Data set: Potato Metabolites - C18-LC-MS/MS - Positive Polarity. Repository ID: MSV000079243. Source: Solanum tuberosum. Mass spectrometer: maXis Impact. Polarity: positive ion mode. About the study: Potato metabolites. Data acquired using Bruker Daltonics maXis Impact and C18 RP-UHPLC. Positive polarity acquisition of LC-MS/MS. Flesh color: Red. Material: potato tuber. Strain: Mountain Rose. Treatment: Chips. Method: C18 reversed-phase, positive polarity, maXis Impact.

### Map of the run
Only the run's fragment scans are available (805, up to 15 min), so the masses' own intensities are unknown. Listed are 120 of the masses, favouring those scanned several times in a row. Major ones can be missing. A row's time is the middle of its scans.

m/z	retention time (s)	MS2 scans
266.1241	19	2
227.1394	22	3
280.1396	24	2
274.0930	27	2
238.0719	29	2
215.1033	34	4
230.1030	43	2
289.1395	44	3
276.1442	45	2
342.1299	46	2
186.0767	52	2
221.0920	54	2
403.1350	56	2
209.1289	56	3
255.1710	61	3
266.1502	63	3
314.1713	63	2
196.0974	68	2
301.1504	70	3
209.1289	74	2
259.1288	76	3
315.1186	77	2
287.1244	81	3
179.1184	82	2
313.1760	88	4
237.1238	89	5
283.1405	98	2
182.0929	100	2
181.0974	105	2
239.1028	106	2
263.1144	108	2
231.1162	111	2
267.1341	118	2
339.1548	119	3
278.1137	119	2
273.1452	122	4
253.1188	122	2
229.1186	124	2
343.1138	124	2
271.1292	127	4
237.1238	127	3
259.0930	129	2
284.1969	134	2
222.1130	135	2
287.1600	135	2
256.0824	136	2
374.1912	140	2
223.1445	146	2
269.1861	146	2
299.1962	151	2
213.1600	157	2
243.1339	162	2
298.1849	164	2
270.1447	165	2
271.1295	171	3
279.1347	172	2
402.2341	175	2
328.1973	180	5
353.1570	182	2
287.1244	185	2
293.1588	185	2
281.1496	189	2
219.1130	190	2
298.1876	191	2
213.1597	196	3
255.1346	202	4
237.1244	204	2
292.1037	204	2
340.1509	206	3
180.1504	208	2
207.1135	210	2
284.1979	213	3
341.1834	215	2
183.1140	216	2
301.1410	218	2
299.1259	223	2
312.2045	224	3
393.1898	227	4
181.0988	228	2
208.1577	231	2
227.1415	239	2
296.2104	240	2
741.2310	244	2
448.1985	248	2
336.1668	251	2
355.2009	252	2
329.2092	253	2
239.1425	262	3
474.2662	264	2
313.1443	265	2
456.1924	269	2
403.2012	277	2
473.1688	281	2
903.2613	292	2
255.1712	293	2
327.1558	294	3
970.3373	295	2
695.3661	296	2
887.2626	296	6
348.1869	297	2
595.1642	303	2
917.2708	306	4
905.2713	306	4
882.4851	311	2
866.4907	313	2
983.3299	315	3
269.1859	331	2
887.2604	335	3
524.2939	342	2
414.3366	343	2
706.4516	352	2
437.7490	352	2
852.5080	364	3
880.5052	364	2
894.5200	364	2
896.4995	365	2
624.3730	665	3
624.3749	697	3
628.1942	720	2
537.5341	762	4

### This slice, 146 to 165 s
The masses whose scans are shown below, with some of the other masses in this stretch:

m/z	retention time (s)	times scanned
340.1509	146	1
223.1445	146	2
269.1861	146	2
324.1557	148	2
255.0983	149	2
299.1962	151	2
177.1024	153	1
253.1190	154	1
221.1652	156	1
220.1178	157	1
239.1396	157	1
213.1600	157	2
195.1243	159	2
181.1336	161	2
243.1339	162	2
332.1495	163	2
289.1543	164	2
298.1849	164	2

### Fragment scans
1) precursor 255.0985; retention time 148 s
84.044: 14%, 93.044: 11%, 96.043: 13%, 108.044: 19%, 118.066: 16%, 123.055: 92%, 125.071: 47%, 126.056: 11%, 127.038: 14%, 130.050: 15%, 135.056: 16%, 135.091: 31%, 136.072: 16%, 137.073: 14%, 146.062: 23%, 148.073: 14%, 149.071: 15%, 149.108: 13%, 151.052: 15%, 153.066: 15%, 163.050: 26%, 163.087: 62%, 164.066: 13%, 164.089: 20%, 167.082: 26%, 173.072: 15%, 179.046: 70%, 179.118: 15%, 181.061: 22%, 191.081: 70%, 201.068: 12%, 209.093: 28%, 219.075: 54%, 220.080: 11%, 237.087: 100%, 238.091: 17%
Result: Best ion formula, uncertain: C11H15N2O5+. Estimated probability 0.88.
Peak assignments: m/z 237.087 C11H13N2O4+; m/z 219.075 C11H11N2O3+; m/z 209.093 C10H13N2O3+; m/z 191.081 C10H11N2O2+; m/z 181.061 C8H9N2O3+; m/z 179.046 C8H7N2O3+; m/z 173.072 C10H9N2O+; m/z 167.082 C8H11N2O2+; m/z 163.087 C9H11N2O+; m/z 163.050 C8H7N2O2+; m/z 153.066 C7H9N2O2+; m/z 149.108 C9H13N2+; m/z 149.071 C8H9N2O+; m/z 135.056 C7H7N2O+; m/z 130.050 C5H8NO3+; m/z 127.038 C6H7O3+; m/z 126.056 C6H8NO2+; m/z 125.071 C6H9N2O+; m/z 123.055 C6H7N2O+; m/z 118.066 C8H8N+; m/z 108.044 C6H6NO+; m/z 93.044 C5H5N2+; m/z 84.044 C4H6NO+

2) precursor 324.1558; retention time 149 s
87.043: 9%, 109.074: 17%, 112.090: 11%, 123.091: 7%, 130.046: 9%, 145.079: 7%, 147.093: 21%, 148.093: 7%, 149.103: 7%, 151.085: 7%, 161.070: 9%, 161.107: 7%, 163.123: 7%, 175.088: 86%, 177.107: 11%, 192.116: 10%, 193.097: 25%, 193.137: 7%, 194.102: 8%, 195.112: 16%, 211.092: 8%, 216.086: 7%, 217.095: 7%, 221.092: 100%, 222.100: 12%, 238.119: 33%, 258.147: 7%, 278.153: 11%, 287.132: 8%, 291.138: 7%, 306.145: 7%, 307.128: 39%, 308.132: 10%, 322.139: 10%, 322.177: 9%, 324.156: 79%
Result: C15H22N3O5+; most likely C15H21N3O5 as [M+H]+. No structure assigned. Estimated probability 0.80.
Peak assignments: m/z 324.156 C15H22N3O5+ precursor; m/z 307.128 C15H19N2O5+; m/z 306.145 C15H20N3O4+; m/z 238.119 C11H16N3O3+; m/z 222.100 C11H14N2O3+•; m/z 221.092 C11H13N2O3+; m/z 216.086 C9H14NO5+; m/z 195.112 C10H15N2O2+; m/z 193.097 C10H13N2O2+; m/z 192.116 C12H16O2+•; m/z 163.123 C10H15N2+; m/z 161.107 C10H13N2+; m/z 161.070 C9H9N2O+; m/z 123.091 C7H11N2+; m/z 87.043 C4H7O2+

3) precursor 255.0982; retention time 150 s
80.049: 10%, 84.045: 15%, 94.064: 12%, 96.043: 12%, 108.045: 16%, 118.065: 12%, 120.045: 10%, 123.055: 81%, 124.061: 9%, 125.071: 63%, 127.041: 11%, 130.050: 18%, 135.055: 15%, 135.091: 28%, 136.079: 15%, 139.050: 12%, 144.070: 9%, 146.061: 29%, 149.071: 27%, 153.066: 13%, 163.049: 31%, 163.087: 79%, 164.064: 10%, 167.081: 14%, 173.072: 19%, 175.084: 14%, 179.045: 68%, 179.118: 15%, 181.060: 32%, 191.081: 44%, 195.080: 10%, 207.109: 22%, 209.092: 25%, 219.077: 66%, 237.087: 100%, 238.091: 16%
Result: Best ion formula, uncertain: C11H15N2O5+. Estimated probability 0.88.
Peak assignments: m/z 237.087 C11H13N2O4+; m/z 219.077 C11H11N2O3+; m/z 209.092 C10H13N2O3+; m/z 191.081 C10H11N2O2+; m/z 181.060 C8H9N2O3+; m/z 179.045 C8H7N2O3+; m/z 173.072 C10H9N2O+; m/z 167.081 C8H11N2O2+; m/z 163.087 C9H11N2O+; m/z 163.049 C8H7N2O2+; m/z 153.066 C7H9N2O2+; m/z 149.071 C8H9N2O+; m/z 146.061 C9H8NO+; m/z 139.050 C6H7N2O2+; m/z 135.055 C7H7N2O+; m/z 130.050 C5H8NO3+; m/z 127.041 C9H5N+•; m/z 125.071 C6H9N2O+; m/z 123.055 C6H7N2O+; m/z 120.045 C7H6NO+; m/z 118.065 C8H8N+; m/z 108.045 C6H6NO+; m/z 96.043 C5H6NO+; m/z 94.064 C6H8N+; m/z 84.045 C4H6NO+; m/z 80.049 C5H6N+

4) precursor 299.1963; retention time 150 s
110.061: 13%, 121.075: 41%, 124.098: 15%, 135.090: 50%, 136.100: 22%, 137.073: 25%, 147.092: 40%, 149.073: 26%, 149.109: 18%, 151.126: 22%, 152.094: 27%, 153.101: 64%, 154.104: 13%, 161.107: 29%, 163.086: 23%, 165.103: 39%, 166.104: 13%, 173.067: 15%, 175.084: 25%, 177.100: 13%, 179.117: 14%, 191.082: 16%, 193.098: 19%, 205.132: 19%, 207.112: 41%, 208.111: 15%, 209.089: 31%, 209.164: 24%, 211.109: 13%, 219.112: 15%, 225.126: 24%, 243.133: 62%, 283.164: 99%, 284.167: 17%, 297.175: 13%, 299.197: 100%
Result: Best ion formula, uncertain: C15H27N2O4+. Estimated probability 0.56.
Peak assignments: m/z 299.197 C15H27N2O4+ precursor; m/z 283.164 C14H23N2O4+; m/z 243.133 C11H19N2O4+; m/z 219.112 C12H15N2O2+; m/z 209.164 C12H21N2O+; m/z 205.132 C12H17N2O+; m/z 179.117 C10H15N2O+; m/z 165.103 C9H13N2O+; m/z 163.086 C9H11N2O+; m/z 161.107 C10H13N2+; m/z 153.101 C8H13N2O+; m/z 152.094 C8H12N2O+•; m/z 136.100 C8H12N2+•; m/z 121.075 C7H9N2+; m/z 110.061 C6H8NO+

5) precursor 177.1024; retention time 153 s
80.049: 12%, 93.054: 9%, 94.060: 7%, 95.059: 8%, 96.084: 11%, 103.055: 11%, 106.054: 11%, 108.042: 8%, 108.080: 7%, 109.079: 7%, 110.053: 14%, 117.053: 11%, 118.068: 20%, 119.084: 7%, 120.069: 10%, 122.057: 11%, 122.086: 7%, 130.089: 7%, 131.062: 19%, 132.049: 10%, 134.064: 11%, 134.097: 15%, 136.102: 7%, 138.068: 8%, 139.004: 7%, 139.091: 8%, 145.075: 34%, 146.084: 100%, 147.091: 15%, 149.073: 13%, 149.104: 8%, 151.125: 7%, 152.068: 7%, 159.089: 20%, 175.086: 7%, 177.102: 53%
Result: C10H13N2O+; most likely C10H12N2O as [M+H]+. No structure assigned. Estimated probability 0.97.
Peak assignments: m/z 177.102 C10H13N2O+ precursor; m/z 146.084 C9H10N2+•; m/z 145.075 C9H9N2+; m/z 134.097 C9H12N+; m/z 108.080 C7H10N+; m/z 103.055 C8H7+; m/z 95.059 C5H7N2+; m/z 80.049 C5H6N+

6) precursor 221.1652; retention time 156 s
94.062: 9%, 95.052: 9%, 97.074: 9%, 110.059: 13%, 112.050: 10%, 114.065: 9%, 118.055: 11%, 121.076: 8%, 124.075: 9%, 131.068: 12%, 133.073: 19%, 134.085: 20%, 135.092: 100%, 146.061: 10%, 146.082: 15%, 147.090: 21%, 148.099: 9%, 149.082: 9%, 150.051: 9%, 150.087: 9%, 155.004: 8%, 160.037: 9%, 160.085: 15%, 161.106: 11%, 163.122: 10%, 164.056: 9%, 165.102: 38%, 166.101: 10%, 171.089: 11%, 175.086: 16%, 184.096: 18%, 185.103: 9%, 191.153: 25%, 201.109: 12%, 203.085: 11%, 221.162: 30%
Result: Best ion formula, uncertain: C13H21N2O+.

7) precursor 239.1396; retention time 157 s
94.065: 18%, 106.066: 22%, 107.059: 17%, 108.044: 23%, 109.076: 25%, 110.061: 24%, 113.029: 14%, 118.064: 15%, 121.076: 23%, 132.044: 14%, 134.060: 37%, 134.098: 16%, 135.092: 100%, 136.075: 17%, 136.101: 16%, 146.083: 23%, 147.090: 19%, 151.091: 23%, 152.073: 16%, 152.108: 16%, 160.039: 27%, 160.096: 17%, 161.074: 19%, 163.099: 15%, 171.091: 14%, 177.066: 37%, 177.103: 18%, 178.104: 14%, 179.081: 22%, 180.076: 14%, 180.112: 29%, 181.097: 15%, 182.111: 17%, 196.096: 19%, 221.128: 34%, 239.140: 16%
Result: Best ion formula, uncertain: C12H19N2O3+. Estimated probability 0.57.
Peak assignments: m/z 239.140 C12H19N2O3+ precursor; m/z 221.128 C12H17N2O2+; m/z 196.096 C10H14NO3+; m/z 181.097 C9H13N2O2+; m/z 179.081 C9H11N2O2+; m/z 177.103 C10H13N2O+; m/z 177.066 C9H9N2O2+; m/z 171.091 C11H11N2+; m/z 163.099 C10H13NO+•; m/z 160.096 C7H14NO3+; m/z 152.108 C9H14NO+; m/z 146.083 C9H10N2+•; m/z 136.075 C8H10NO+; m/z 134.060 C8H8NO+; m/z 121.076 C7H9N2+; m/z 118.064 C8H8N+; m/z 110.061 C6H8NO+; m/z 109.076 C6H9N2+; m/z 108.044 C6H6NO+; m/z 106.066 C7H8N+; m/z 94.065 C6H8N+
Candidates for C12H18N2O3 [M+H]+, with the chance of each: 37% N-[3-[bis(2-hydroxyethyl)amino]phenyl]acetamide, CC(=O)Nc1cccc(N(CCO)CCO)c1; 63% other

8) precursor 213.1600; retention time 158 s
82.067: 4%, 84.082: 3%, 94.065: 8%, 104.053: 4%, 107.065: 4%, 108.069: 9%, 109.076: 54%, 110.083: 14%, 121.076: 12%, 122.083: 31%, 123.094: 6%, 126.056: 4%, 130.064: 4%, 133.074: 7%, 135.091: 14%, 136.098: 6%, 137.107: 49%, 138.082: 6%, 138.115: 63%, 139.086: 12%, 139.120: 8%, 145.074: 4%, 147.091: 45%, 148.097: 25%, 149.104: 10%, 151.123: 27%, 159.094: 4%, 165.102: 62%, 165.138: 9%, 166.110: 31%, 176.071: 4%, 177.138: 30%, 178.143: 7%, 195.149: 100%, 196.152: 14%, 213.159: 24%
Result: Ion formula C11H21N2O2+; adduct and structure open. Estimated probability 0.99.
Peak assignments: m/z 213.159 C11H21N2O2+ precursor; m/z 195.149 C11H19N2O+; m/z 177.138 C11H17N2+; m/z 166.110 C9H14N2O+•; m/z 165.138 C10H17N2+; m/z 165.102 C9H13N2O+; m/z 151.123 C9H15N2+; m/z 139.086 C7H11N2O+; m/z 137.107 C8H13N2+; m/z 126.056 C6H8NO2+; m/z 122.083 C7H10N2+•; m/z 109.076 C6H9N2+; m/z 94.065 C6H8N+

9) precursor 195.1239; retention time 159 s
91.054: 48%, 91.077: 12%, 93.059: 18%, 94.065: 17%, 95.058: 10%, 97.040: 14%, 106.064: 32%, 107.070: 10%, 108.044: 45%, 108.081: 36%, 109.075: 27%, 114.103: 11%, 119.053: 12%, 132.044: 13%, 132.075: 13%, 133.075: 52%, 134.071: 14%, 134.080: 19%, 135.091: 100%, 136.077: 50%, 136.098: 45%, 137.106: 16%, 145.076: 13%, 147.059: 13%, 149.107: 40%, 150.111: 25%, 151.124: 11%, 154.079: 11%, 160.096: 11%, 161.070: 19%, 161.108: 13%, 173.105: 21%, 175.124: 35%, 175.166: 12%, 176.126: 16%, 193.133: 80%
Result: Best ion formula, uncertain: C9H15N4O+.

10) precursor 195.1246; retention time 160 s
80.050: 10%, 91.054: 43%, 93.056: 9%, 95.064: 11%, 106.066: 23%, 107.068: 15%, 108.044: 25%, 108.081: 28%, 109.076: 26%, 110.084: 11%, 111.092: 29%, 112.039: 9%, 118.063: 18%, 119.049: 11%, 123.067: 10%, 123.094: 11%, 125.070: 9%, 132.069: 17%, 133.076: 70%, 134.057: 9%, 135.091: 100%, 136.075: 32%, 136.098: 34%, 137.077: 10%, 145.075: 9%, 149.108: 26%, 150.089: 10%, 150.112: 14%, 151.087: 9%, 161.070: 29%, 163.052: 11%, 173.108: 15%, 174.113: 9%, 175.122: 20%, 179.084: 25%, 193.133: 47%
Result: By mass alone: 133.076 C8H9N2+, 111.092 C6H11N2+, 109.076 C6H9N2+, 108.081 C7H10N+, 80.050 C5H6N+. No confident formula. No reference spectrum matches.

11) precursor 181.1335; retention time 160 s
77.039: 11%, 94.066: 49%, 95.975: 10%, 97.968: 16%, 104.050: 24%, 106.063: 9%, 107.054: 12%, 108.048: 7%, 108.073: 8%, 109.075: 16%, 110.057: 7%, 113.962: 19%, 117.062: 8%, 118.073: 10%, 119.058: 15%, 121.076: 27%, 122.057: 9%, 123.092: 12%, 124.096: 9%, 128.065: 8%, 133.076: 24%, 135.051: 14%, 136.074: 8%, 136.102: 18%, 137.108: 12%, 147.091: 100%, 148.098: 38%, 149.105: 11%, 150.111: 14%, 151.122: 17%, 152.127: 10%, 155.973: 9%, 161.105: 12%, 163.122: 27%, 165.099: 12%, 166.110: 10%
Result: C10H17N2O+; most likely C10H16N2O as [M+H]+. No structure assigned. Estimated probability 0.94.
Peak assignments: m/z 163.122 C10H15N2+; m/z 151.122 C9H15N2+; m/z 137.108 C8H13N2+; m/z 133.076 C8H9N2+; m/z 123.092 C7H11N2+; m/z 121.076 C7H9N2+; m/z 109.075 C6H9N2+; m/z 104.050 C7H6N+; m/z 94.066 C6H8N+; m/z 77.039 C6H5+

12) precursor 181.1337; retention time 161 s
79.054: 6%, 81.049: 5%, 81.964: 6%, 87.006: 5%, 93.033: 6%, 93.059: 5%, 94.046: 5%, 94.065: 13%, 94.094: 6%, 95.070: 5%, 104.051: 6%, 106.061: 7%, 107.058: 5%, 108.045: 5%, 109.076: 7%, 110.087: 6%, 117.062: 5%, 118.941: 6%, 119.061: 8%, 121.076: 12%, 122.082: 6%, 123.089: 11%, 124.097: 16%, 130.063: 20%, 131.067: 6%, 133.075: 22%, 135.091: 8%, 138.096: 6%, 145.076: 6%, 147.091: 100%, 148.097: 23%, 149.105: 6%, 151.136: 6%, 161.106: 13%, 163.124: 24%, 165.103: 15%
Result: C10H17N2O+; most likely C10H16N2O as [M+H]+. No structure assigned. Estimated probability 0.96.
Peak assignments: m/z 165.103 C9H13N2O+; m/z 163.124 C10H15N2+; m/z 133.075 C8H9N2+; m/z 121.076 C7H9N2+; m/z 119.061 C7H7N2+; m/z 109.076 C6H9N2+; m/z 108.045 C6H6NO+; m/z 94.065 C6H8N+; m/z 93.033 C6H5O+; m/z 79.054 C6H7+

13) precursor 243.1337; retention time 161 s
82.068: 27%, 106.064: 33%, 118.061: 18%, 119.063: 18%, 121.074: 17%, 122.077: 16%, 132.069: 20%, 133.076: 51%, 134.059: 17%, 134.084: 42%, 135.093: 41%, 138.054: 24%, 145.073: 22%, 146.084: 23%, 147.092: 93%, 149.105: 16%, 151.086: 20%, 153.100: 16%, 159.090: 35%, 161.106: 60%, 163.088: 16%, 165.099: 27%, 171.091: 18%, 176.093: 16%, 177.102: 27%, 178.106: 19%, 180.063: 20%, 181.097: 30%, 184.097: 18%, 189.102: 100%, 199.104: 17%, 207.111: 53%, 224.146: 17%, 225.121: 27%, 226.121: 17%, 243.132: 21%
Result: C11H19N2O4+; most likely C11H18N2O4 as [M+H]+. No structure assigned. Estimated probability 0.74.
Peak assignments: m/z 243.132 C11H19N2O4+ precursor; m/z 207.111 C11H15N2O2+; m/z 189.102 C11H13N2O+; m/z 184.097 C9H14NO3+; m/z 181.097 C9H13N2O2+; m/z 178.106 C7H16NO4+; m/z 177.102 C10H13N2O+; m/z 176.093 C10H12N2O+•; m/z 171.091 C11H11N2+; m/z 161.106 C10H13N2+; m/z 151.086 C8H11N2O+; m/z 146.084 C9H10N2+•; m/z 134.084 C8H10N2+•; m/z 134.059 C8H8NO+; m/z 133.076 C8H9N2+; m/z 132.069 C8H8N2+•; m/z 106.064 C7H8N+

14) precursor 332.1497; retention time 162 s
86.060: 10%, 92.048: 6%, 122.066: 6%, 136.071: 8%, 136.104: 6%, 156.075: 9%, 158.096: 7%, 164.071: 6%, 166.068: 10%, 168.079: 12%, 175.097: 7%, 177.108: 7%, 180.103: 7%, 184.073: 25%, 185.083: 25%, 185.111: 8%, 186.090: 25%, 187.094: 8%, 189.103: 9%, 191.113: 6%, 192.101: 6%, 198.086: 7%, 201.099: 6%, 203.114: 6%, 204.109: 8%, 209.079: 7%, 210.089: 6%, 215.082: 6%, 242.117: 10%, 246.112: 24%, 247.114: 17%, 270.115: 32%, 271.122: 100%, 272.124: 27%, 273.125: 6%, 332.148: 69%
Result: C18H22NO5+; most likely C18H21NO5 as [M+H]+. No structure assigned. Estimated probability 0.80.
Peak assignments: m/z 332.148 C18H22NO5+ precursor; m/z 271.122 C16H17NO3+•; m/z 246.112 C14H16NO3+; m/z 242.117 C15H16NO2+; m/z 192.101 C11H14NO2+; m/z 186.090 C12H12NO+; m/z 185.083 C12H11NO+•; m/z 180.103 C10H14NO2+; m/z 175.097 C8H15O4+; m/z 168.079 C9H12O3+•; m/z 164.071 C9H10NO2+; m/z 158.096 C11H12N+; m/z 86.060 C4H8NO+

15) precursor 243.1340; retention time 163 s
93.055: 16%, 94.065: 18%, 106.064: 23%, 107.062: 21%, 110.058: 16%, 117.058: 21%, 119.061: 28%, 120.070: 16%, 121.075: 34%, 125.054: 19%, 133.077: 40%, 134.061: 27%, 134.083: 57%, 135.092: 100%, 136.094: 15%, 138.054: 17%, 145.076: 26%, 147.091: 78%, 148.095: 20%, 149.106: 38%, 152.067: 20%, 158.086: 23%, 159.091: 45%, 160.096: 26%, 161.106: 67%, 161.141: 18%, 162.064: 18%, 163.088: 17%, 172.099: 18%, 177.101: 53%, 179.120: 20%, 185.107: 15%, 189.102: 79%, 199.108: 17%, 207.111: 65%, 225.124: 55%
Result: Best ion formula, uncertain: C11H19N2O4+. Estimated probability 0.81.
Peak assignments: m/z 225.124 C11H17N2O3+; m/z 199.108 C9H15N2O3+; m/z 189.102 C11H13N2O+; m/z 177.101 C10H13N2O+; m/z 172.099 C11H12N2+•; m/z 161.106 C10H13N2+; m/z 160.096 C7H14NO3+; m/z 159.091 C10H11N2+; m/z 149.106 C9H13N2+; m/z 145.076 C9H9N2+; m/z 138.054 C7H8NO2+; m/z 134.083 C8H10N2+•; m/z 134.061 C8H8NO+; m/z 133.077 C8H9N2+; m/z 125.054 C2H9N2O4+; m/z 121.075 C7H9N2+; m/z 119.061 C7H7N2+; m/z 117.058 C8H7N+•; m/z 106.064 C7H8N+; m/z 94.065 C6H8N+; m/z 93.055 C3H9O3+

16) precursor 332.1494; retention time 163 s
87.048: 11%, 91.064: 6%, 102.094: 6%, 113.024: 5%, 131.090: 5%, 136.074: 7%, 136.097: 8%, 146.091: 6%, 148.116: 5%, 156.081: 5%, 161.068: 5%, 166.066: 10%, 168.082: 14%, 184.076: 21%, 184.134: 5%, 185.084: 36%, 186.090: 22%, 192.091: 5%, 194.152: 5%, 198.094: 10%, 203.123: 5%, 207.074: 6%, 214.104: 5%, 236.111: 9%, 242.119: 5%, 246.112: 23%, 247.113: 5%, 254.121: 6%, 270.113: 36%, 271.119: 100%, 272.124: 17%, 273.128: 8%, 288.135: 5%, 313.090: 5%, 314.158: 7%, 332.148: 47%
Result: Ion formula C18H22NO5+; adduct and structure open. Estimated probability 0.91.
Peak assignments: m/z 332.148 C18H22NO5+ precursor; m/z 271.119 C16H17NO3+•; m/z 270.113 C16H16NO3+; m/z 246.112 C14H16NO3+; m/z 186.090 C12H12NO+; m/z 185.084 C12H11NO+•; m/z 184.134 C10H18NO2+; m/z 184.076 C12H10NO+; m/z 168.082 C12H10N+; m/z 156.081 C11H10N+; m/z 136.097 C5H14NO3+; m/z 113.024 C5H5O3+

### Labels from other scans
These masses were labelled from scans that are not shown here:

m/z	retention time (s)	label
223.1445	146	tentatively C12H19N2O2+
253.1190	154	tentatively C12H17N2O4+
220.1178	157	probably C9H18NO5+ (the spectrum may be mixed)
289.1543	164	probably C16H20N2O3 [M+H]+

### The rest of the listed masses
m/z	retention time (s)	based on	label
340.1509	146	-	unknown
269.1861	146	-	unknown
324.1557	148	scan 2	probably C15H21N3O5 [M+H]+
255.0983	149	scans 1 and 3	tentatively C11H15N2O5+
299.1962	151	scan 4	tentatively C15H27N2O4+
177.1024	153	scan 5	probably C10H12N2O [M+H]+
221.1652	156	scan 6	tentatively C13H21N2O+
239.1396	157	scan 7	tentatively C12H19N2O3+
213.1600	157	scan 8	C11H21N2O2+
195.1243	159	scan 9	tentatively C9H15N4O+
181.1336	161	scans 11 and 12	probably C10H16N2O [M+H]+
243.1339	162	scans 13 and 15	probably C11H18N2O4 [M+H]+
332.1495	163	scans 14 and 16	probably C18H21NO5 [M+H]+
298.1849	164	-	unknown